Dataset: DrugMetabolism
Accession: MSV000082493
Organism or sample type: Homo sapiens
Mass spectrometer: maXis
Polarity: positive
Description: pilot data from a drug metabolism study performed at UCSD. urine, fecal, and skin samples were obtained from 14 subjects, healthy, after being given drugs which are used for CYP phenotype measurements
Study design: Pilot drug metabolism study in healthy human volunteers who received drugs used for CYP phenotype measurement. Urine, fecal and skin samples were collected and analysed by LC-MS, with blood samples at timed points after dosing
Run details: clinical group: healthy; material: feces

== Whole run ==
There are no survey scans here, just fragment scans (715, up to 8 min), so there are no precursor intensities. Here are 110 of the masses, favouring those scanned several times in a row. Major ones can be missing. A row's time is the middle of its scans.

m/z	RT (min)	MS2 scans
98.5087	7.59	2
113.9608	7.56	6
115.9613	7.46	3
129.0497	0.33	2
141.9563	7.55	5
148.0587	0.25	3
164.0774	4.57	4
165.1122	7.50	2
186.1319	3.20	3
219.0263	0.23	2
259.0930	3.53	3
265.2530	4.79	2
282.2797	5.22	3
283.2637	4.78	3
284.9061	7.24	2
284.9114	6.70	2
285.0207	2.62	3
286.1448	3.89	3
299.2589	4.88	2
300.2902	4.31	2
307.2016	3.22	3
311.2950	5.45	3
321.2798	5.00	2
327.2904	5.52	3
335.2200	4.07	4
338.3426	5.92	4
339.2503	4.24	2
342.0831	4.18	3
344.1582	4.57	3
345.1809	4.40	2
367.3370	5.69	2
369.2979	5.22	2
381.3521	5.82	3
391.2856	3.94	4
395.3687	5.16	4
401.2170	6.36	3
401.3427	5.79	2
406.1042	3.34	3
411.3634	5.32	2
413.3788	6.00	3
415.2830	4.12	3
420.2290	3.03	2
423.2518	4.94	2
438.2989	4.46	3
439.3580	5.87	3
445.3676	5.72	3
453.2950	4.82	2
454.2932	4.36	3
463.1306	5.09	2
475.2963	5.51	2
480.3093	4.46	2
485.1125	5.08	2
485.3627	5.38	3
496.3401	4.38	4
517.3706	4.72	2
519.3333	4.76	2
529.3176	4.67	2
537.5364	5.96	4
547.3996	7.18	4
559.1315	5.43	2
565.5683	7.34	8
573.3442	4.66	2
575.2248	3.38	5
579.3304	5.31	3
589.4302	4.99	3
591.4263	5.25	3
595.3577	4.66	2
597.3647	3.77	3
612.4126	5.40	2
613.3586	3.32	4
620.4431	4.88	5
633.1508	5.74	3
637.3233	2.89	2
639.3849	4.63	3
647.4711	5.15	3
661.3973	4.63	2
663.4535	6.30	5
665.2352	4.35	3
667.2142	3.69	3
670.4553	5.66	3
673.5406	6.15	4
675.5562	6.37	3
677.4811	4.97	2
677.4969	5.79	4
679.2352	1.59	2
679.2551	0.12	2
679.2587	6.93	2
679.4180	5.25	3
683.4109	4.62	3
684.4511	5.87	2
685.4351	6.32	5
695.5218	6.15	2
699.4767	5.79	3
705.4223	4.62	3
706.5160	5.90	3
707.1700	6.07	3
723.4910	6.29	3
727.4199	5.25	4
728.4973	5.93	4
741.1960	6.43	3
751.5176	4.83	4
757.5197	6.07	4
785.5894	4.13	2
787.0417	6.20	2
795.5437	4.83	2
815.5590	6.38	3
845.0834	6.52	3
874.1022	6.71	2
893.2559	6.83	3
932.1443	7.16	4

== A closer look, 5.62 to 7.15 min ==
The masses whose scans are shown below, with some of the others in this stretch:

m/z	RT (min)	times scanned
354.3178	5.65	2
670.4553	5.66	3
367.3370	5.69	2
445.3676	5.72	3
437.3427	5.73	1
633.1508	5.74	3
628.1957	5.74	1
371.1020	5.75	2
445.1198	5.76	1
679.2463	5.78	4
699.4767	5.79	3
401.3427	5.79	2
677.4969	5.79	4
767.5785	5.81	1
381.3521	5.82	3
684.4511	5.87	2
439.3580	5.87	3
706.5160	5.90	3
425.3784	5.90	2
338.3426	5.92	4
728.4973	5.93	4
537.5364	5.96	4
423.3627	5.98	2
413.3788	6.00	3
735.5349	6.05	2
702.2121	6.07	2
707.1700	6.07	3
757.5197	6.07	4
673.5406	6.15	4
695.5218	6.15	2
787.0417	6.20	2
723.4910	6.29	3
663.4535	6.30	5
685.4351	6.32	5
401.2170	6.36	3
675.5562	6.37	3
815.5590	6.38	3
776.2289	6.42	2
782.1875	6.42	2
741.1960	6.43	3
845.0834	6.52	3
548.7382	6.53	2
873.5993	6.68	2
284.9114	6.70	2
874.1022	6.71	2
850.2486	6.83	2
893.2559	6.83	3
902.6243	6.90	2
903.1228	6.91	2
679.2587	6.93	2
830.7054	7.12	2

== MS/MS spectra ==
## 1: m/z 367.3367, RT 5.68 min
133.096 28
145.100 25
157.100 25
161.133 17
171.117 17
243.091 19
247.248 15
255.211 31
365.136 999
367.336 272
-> Best ion formula, uncertain: C27H43+. A better scan would help confirm this. Much of the strong signal is not assigned to this ion.

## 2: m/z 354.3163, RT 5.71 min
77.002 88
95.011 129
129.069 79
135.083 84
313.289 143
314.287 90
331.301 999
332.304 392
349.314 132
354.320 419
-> Unassigned.

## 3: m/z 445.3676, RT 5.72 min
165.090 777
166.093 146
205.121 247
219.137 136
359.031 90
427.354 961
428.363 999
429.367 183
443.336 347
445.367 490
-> Ion C29H49O3+, likely [M+H]+ of C29H48O3; structure open. Estimated probability 0.79.
Annotated peaks: 445.367 = C29H49O3+ precursor | 427.354 = C29H47O2+ loss of H2O | 219.137 = C14H19O2+ | 205.121 = C13H17O2+ | 165.090 = C10H13O2+
Candidates for C29H48O3 [M+H]+, with the chance of each: Cc1c(C)c2c(c(C)c1O)CC(=O)C(C)(CCCC(C)CCCC(C)CCCC(C)C)O2 0.04 | Cc1c(C)c2c(c(C)c1O)CCC(C)(CCCC(C)CCCC(C)CCCC(C)C=O)O2 (in silico) 0.03 | Cc1c(C)c2c(c(C)c1O)CCC(C)(CCCC(C)CCCC(C)CCCC1(C)CO1)O2 (in silico) 0.03 | none of these 0.90

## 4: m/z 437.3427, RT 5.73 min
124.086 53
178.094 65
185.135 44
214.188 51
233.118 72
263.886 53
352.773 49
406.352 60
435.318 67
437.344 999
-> Best ion formula, uncertain: C30H45O2+. A better scan would help confirm this.

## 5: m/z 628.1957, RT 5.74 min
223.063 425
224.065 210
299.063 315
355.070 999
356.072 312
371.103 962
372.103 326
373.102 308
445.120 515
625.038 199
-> Likely siloxane background ion. A better scan would help confirm this. Estimated probability 0.93.

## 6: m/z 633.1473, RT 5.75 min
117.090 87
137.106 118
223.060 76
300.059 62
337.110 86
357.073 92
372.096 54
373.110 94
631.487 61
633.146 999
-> Best ion formula, uncertain: C27H30NaO16+. A better scan would help confirm this.

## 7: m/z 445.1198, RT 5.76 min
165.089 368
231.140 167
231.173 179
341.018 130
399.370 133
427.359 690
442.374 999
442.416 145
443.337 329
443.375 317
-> Likely siloxane background ion. A better scan would help confirm this. Estimated probability 0.93.

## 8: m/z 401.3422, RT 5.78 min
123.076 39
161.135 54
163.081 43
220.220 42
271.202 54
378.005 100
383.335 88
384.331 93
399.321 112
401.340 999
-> Best ion formula, uncertain: C27H45O2+.

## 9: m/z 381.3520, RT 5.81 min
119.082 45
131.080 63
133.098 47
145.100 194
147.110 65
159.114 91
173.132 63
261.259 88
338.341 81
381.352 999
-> Best ion formula, uncertain: C28H45+. A better scan would help confirm this.

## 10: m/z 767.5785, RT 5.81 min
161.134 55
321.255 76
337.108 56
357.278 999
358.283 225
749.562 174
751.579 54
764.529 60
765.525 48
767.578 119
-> Ion C48H79O7+, likely [M+H]+ of C48H78O7; structure open. Estimated probability 0.83.
Annotated peaks: 767.578 = C48H79O7+ precursor | 749.562 = C48H77O6+ loss of H2O | 357.278 = C24H37O2+ | 337.108 = C20H17O5+ | 321.255 = C24H33+
Candidates for C48H78O7 [M+H]+, with the chance of each: CC(CCC(=O)OC1CCC2(C)C(C1)CC(O)C1C2CCC2(C)C(C(C)CCC(=O)O)CCC12)C1CCC2C3C(O)CC4CC(O)CCC4(C)C3CCC12C 0.09 | CC(CCC(=O)OC1CCC2(C)C(C1)CC(O)C1C2CCC2(C)C(C(C)CCC(=O)O)CCC12)C1CCC2C3CC(O)C4CC(O)CCC4(C)C3CCC12C 0.09 | CC(CCC(=O)OC(=O)CCC(C)C1CCC2C3C(O)CC4CC(O)CCC4(C)C3CCC12C)C1CCC2C3C(O)CC4CC(O)CCC4(C)C3CCC12C 0.05 | CC(CCC(=O)OC1CCC2(C)C(CCC3C2CC(O)C2(C)C(C(C)CCC(=O)O)CCC32)C1)C1CCC2C3CCC4CC(O)CCC4(C)C3CC(O)C12C 0.05 | none of these 0.72

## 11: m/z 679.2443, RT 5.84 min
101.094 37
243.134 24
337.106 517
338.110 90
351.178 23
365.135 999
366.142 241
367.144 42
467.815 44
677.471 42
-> Unassigned.

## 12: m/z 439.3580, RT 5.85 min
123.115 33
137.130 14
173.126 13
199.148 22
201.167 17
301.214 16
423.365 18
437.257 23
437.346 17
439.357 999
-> Best ion formula, uncertain: C30H47O2+.

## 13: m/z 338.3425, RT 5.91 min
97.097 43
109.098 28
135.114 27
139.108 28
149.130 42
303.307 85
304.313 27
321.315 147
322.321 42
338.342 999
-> Probably FA 22:1 amide, C22H43NO, as [M+H]+.

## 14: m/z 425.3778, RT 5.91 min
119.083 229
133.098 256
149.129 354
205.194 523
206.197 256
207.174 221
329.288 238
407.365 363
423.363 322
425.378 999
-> Composition C30H49O+; not identified further.

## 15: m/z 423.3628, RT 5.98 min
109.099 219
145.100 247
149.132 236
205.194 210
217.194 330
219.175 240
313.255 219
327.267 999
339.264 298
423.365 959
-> Composition C30H47O+; not identified further. Estimated probability 0.97.
Annotated peaks: 423.365 = C30H47O+ precursor | 339.264 = C24H35O+ loss of C6H12 | 327.267 = C23H35O+ loss of C7H12 | 219.175 = C15H23O+ | 217.194 = C16H25+ | 205.194 = C15H25+ | 149.132 = C11H17+ | 145.100 = C11H13+ | 109.099 = C8H13+

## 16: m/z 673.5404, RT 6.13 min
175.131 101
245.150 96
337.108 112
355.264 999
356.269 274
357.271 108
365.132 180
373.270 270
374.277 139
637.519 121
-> Ion C42H73O6+, likely [M+H]+ of C42H72O6; structure open. Estimated probability 0.92.
Annotated peaks: 637.519 = C42H69O4+ loss of 2 H2O | 373.270 = C24H37O3+ | 355.264 = C24H35O2+ | 245.150 = C16H21O2+ | 175.131 = C9H19O3+

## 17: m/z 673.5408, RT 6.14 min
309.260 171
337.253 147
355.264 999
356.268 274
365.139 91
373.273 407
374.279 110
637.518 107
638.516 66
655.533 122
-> Ion C42H73O6+, likely [M+H]+ of C42H72O6; structure open. Estimated probability 0.95.
Annotated peaks: 655.533 = C42H71O5+ loss of H2O | 637.518 = C42H69O4+ loss of 2 H2O | 373.273 = C24H37O3+ | 355.264 = C24H35O2+ | 337.253 = C24H33O+ | 309.260 = C23H33+

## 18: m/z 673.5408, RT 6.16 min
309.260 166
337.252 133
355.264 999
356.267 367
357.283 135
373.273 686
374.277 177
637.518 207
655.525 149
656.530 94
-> Ion C42H73O6+, likely [M+H]+ of C42H72O6; structure open. Estimated probability 0.96.
Annotated peaks: 655.525 = C42H71O5+ loss of H2O | 637.518 = C42H69O4+ loss of 2 H2O | 373.273 = C24H37O3+ | 355.264 = C24H35O2+ | 337.252 = C24H33O+

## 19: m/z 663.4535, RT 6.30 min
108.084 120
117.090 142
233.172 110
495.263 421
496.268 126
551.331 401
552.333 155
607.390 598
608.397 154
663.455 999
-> Tentative: Tris(2,4-di-tert-butylphenyl)phosphate (C42H63O4P, [M+H]+), CC(C)(C)c1ccc(OP(=O)(Oc2ccc(C(C)(C)C)cc2C(C)(C)C)Oc2ccc(C(C)(C)C)cc2C(C)(C)C)c(C(C)(C)C)c1, or a close isomer.
Annotated peaks: 663.455 = C42H64O4P+ precursor | 607.390 = C38H56O4P+ loss of C4H8 | 551.331 = C34H48O4P+ | 495.263 = C30H40O4P+

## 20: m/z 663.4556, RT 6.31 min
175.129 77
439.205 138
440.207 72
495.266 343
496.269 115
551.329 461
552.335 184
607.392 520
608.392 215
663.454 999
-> C42H63O4P, seen as [M+H]+. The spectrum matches Tris(2,4-di-tert-butylphenyl)phosphate, CC(C)(C)c1ccc(OP(=O)(Oc2ccc(C(C)(C)C)cc2C(C)(C)C)Oc2ccc(C(C)(C)C)cc2C(C)(C)C)c(C(C)(C)C)c1 (MSI level 2).
Annotated peaks: 663.454 = C42H64O4P+ precursor | 607.392 = C38H56O4P+ loss of C4H8 | 551.329 = C34H48O4P+ | 495.266 = C30H40O4P+ | 439.205 = C26H32O4P+

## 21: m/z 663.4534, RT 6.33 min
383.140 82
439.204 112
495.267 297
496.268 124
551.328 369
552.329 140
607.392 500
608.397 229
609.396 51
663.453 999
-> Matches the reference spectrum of Tris(2,4-di-tert-butylphenyl)phosphate. Formula C42H63O4P, ion [M+H]+, structure CC(C)(C)c1ccc(OP(=O)(Oc2ccc(C(C)(C)C)cc2C(C)(C)C)Oc2ccc(C(C)(C)C)cc2C(C)(C)C)c(C(C)(C)C)c1.
Annotated peaks: 663.453 = C42H64O4P+ precursor | 607.392 = C38H56O4P+ loss of C4H8 | 551.328 = C34H48O4P+ | 495.267 = C30H40O4P+ | 439.204 = C26H32O4P+ | 383.140 = C22H24O4P+

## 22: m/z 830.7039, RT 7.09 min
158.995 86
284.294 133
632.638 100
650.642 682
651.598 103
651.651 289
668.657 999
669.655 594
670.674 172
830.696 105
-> Probably HexCer 42:0;O3, C48H95NO9, as [M+H]+. A better scan would help confirm this. Estimated probability 0.83.
Annotated peaks: 830.696 = C48H96NO9+ precursor | 670.674 = C42H88NO4+ | 669.655 = C46H85O2+ | 668.657 = C42H86NO4+ | 651.598 = C45H79O2+ | 650.642 = C42H84NO3+ | 284.294 = C18H38NO+

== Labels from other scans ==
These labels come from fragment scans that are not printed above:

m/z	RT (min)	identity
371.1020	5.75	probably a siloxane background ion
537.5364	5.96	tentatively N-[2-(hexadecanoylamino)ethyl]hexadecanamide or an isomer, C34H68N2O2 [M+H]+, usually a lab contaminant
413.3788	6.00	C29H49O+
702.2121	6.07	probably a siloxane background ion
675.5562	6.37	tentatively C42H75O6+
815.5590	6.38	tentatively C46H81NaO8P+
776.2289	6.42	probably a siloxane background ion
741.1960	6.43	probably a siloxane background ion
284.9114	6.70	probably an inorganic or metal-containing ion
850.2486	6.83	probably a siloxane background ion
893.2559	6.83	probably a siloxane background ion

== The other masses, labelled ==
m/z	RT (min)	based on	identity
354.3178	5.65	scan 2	not assigned
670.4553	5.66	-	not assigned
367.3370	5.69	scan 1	tentatively C27H43+ (the spectrum may be mixed)
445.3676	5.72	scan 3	probably C29H48O3 [M+H]+
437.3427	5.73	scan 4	tentatively C30H45O2+
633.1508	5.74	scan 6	tentatively C27H30NaO16+
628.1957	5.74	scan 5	probably a siloxane background ion
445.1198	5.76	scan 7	probably a siloxane background ion
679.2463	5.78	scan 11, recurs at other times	not assigned (perhaps background, or a peak's tail)
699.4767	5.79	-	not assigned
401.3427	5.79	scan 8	tentatively C27H45O2+
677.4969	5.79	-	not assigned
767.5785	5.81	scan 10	probably C48H78O7 [M+H]+
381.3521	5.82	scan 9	tentatively C28H45+
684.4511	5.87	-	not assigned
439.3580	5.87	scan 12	tentatively C30H47O2+
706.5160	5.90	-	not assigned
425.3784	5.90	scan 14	probably C30H49O+
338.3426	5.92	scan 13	likely FA 22:1 amide, C22H43NO [M+H]+, usually a lab contaminant
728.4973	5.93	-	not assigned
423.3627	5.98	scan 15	C30H47O+
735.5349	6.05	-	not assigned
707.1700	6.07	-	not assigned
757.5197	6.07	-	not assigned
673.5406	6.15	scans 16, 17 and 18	probably C42H72O6 [M+H]+
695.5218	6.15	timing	probably [M+Na]+ of the molecule that gives 673.5406 (C42H72O6)
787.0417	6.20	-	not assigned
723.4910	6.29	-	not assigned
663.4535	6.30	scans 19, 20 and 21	putatively Tris(2,4-di-tert-butylphenyl)phosphate, C42H63O4P [M+H]+, usually a lab contaminant
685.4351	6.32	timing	probably [M+Na]+ of the molecule that gives 663.4535 (putatively Tris(2,4-di-tert-butylphenyl)phosphate), usually a lab contaminant
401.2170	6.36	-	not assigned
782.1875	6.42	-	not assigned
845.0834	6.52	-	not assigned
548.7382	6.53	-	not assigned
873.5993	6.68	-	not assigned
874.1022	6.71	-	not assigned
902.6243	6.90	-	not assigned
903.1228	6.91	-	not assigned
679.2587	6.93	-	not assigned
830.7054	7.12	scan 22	likely HexCer 42:0;O3, C48H95NO9 [M+H]+

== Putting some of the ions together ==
- At 6.15 min, 2 masses probably come from one molecule, C42H72O6: 673.5406 [M+H]+ and 695.5218 [M+Na]+.
- At 6.30 min, 2 masses probably come from one molecule, putatively Tris(2,4-di-tert-butylphenyl)phosphate (C42H63O4P), usually a lab contaminant: 663.4535 [M+H]+ and 685.4351 [M+Na]+.